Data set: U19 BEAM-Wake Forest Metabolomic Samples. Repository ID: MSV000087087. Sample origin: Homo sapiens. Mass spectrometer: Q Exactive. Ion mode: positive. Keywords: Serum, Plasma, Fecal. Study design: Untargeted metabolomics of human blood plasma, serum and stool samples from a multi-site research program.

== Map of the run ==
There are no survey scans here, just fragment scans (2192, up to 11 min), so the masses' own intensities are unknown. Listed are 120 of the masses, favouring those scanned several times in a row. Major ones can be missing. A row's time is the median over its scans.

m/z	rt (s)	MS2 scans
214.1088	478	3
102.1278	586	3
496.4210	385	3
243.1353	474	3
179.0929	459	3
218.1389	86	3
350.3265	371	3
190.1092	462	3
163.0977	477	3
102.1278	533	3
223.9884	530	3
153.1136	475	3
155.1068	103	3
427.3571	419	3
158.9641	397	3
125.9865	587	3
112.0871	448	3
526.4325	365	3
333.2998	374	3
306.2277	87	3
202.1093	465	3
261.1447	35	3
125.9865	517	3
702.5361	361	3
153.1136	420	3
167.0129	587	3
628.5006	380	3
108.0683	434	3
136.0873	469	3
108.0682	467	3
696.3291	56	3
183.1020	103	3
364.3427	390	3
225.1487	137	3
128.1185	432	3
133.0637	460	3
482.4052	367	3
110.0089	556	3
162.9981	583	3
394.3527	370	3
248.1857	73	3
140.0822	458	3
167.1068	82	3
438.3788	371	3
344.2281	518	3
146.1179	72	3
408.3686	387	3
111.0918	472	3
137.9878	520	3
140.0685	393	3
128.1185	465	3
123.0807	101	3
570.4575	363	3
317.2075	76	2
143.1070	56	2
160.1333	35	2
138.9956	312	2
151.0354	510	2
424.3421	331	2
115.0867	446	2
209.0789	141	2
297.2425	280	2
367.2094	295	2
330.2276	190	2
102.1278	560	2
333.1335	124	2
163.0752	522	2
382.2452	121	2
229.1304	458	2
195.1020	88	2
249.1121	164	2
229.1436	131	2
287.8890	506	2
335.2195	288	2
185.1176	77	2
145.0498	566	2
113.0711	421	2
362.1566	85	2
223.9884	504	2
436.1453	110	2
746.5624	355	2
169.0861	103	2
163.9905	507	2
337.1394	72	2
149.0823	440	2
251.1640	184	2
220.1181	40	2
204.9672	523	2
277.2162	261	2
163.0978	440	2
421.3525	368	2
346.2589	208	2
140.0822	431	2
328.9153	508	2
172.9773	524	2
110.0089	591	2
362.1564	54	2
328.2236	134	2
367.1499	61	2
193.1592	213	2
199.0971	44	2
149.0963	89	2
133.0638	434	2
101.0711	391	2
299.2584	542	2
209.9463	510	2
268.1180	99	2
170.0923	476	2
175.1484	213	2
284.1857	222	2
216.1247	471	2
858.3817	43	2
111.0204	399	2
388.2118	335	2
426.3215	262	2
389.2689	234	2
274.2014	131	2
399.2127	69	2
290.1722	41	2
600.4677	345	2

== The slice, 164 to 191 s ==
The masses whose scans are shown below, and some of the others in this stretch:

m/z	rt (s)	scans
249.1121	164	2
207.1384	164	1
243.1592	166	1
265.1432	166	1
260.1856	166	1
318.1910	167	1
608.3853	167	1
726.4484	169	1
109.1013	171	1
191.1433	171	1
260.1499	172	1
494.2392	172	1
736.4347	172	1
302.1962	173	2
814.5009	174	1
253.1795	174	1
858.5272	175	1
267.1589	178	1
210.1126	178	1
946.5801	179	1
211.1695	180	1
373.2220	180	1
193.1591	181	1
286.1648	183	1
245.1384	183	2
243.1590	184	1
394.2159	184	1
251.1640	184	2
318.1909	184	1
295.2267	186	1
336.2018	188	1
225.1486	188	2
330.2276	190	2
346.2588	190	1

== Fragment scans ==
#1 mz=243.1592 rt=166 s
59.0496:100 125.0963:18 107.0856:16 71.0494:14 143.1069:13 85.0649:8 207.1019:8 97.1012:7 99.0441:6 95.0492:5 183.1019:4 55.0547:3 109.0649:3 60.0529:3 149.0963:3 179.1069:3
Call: Ion formula C13H23O4+; adduct and structure open.

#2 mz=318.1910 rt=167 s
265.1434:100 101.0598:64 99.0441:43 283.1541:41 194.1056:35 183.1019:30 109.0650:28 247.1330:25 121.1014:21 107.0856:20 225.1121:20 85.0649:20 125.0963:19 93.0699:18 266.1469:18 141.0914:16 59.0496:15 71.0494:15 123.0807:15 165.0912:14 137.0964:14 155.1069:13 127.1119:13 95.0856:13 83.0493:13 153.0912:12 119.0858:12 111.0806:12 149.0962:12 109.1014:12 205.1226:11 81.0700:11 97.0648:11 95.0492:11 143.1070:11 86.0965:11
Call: Likely formula C15H24O6 ([M+NH4]+, ion C15H28NO6+).

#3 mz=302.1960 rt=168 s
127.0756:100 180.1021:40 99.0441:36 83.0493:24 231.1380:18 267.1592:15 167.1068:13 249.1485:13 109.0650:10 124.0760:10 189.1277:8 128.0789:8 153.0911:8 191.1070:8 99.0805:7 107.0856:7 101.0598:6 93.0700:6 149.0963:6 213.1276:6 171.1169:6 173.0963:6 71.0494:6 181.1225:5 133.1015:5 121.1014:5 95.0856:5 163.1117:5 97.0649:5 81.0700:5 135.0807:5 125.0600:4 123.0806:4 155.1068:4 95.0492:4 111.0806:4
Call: Precursor loses H2O + NH3 to 267.1592. Likely formula C15H24O5 ([M+NH4]+, ion C15H28NO5+).

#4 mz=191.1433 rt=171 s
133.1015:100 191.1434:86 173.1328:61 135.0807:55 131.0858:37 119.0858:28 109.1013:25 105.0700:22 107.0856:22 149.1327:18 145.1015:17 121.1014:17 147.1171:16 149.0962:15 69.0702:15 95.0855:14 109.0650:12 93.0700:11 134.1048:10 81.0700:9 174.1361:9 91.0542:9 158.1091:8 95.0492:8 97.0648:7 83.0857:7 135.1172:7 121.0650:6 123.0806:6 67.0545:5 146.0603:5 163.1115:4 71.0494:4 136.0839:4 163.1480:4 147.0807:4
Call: Ion formula C13H19O+; adduct and structure open.

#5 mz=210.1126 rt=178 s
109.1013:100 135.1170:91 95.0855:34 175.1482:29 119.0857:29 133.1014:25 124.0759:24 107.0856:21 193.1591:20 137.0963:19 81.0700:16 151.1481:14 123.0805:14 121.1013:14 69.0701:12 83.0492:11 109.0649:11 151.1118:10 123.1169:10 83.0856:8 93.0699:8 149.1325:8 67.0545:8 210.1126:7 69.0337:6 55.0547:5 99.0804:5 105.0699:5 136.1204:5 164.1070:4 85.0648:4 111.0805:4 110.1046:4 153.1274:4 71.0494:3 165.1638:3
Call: Ion formula C11H16NO3+; adduct and structure open.

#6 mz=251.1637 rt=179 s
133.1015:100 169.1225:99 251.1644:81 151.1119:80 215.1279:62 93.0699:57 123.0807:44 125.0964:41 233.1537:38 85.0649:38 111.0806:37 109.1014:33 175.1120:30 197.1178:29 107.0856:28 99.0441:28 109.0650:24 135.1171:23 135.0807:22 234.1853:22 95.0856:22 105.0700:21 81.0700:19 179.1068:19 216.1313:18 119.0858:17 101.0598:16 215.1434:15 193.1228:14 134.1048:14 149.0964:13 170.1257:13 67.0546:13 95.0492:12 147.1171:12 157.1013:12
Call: Ion formula C15H23O3+; adduct and structure open.

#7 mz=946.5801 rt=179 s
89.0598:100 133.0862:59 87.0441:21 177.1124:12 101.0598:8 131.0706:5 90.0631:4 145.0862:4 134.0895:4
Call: Likely formula C41H84O22 ([M+NH4]+, ion C41H88NO22+).

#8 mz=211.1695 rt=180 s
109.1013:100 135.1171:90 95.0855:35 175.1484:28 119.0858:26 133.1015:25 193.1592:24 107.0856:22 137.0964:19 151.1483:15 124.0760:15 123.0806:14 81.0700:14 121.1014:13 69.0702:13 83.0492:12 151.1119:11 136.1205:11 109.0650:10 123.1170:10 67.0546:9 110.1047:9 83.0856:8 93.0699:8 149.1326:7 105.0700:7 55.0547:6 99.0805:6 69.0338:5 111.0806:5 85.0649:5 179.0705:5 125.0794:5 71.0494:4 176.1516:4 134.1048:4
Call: Ion formula C13H23O2+; adduct and structure open.

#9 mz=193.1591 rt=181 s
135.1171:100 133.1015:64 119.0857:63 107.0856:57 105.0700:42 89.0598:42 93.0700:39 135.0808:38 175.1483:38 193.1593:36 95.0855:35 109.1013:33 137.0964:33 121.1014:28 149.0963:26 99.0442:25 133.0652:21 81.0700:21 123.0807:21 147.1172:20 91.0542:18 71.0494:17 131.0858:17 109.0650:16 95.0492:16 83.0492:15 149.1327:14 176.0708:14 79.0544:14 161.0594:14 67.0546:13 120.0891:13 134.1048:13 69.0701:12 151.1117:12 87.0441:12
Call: Ion formula C13H21O+; adduct and structure open.

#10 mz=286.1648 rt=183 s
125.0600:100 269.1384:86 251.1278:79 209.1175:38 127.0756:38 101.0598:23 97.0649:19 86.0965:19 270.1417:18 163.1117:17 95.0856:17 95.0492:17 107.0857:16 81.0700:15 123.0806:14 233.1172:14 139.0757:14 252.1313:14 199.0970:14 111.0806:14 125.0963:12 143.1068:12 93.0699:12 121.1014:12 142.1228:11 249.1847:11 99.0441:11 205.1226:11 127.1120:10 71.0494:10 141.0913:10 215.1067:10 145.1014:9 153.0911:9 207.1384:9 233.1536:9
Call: Ion formula C14H24NO5+; adduct and structure open.

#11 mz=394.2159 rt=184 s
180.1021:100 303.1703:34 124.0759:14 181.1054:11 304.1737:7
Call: By mass alone: 124.0759 C7H10NO+. Ranked ion formulas (unconfirmed): C20H32N3O3S+ 0.82. Top candidate: [M+H]+ of C20H31N3O3S. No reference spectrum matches.

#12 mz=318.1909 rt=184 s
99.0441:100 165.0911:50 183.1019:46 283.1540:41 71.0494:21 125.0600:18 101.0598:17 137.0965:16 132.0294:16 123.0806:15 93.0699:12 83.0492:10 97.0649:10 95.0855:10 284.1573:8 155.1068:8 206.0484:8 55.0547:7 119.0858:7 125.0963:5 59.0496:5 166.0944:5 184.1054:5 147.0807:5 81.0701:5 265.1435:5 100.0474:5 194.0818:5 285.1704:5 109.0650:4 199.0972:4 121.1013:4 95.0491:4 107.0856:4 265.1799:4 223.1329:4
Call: Likely formula C15H24O6 ([M+NH4]+, ion C15H28NO6+).

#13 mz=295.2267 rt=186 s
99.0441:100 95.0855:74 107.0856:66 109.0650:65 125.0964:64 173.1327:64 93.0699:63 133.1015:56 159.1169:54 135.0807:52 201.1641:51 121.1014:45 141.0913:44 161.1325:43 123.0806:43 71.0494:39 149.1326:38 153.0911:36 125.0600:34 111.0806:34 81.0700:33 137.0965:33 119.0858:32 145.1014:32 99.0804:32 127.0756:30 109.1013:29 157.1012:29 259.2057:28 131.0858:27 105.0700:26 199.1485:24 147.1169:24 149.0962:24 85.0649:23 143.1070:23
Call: Ion formula C18H31O3+; adduct and structure open.

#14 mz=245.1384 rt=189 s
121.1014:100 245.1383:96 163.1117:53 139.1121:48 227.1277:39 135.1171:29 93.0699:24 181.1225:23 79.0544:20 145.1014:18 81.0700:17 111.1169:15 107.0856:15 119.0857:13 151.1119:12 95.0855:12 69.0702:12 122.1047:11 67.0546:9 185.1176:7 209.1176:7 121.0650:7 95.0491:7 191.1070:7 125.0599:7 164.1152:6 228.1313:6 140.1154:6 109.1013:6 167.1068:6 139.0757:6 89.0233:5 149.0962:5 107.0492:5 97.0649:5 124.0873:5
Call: Likely formula C12H20O5 ([M+H]+, ion C12H21O5+).
Ranked candidates for C12H20O5 [M+H]+:
- Pandangolide 1a, CC1CCCCCC(O)C(=O)C(O)CC(=O)O1 0.09
- 6-[5-(carboxymethyl)oxolan-2-yl]hexanoic acid, O=C(O)CCCCCC1CCC(CC(=O)O)O1 0.05
- O=C(O)CCCCCCCC1OC(=O)CC1O 0.03
- not listed 0.83

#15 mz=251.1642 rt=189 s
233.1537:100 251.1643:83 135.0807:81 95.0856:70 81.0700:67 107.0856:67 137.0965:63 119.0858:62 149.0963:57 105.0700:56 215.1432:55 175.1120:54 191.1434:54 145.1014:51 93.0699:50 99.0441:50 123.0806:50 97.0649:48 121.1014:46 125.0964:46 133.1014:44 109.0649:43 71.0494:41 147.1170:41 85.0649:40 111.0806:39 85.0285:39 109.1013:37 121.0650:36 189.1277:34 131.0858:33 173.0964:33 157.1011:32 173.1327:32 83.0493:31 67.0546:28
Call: Likely formula C15H22O3 ([M+H]+, ion C15H23O3+).
Ranked candidates for C15H22O3 [M+H]+:
- 2-cis,4-trans-xanthoxin, CC(C=CC12OC1(C)CC(O)CC2(C)C)=CC=O 0.41
- CC(C=CC1(O)C(C)=CC(O)CC1(C)C)=CC=O 0.09
- CC(C=CC12OC(CC1(C)C)CC2(C)O)=CC=O 0.04
- not listed 0.46

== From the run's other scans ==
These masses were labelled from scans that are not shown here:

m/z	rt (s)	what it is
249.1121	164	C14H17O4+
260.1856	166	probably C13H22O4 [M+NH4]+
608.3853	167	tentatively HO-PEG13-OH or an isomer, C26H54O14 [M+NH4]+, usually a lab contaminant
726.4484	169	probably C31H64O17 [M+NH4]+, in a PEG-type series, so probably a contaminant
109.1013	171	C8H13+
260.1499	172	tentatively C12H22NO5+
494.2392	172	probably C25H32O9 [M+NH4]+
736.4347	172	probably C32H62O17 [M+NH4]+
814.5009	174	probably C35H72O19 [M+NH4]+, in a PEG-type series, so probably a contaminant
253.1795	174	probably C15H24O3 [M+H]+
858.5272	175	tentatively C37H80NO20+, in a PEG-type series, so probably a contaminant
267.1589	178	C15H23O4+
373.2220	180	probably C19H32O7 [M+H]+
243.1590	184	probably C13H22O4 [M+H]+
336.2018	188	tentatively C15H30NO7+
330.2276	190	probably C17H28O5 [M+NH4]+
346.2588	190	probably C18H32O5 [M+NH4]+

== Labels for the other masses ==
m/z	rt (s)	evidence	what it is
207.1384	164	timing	probably [M+H-2H2O]+ of the molecule that gives 260.1856 (C13H22O4)
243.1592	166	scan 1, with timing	probably [M+H]+ of the molecule that gives 260.1856 (C13H22O4)
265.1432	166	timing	probably [M+H-2H2O]+ of the molecule that gives 318.1910 (C15H24O6)
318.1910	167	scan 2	probably C15H24O6 [M+NH4]+
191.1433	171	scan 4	C13H19O+
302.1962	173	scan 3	probably C15H24O5 [M+NH4]+
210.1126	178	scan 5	C11H16NO3+
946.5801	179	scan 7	probably C41H84O22 [M+NH4]+, in a PEG-type series, so probably a contaminant
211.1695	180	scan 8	C13H23O2+
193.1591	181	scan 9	C13H21O+
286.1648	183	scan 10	C14H24NO5+
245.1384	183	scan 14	probably C12H20O5 [M+H]+
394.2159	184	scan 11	unassigned
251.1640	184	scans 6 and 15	probably C15H22O3 [M+H]+
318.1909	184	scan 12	probably C15H24O6 [M+NH4]+
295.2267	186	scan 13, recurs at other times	C18H31O3+ (perhaps background, or a peak's tail)
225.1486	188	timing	probably [M+H-H2O]+ of the molecule that gives 243.1590 (C13H22O4)

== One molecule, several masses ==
- At 166 s, 3 masses probably come from one molecule, C13H22O4: 260.1856 [M+NH4]+, 243.1592 [M+H]+ and 207.1384 [M+H-2H2O]+.
- At 167 s, 2 masses probably come from one molecule, C15H24O6: 318.1910 [M+NH4]+ and 265.1432 [M+H-2H2O]+.
- At 184 s, 2 masses probably come from one molecule, C13H22O4: 243.1590 [M+H]+ and 225.1486 [M+H-H2O]+.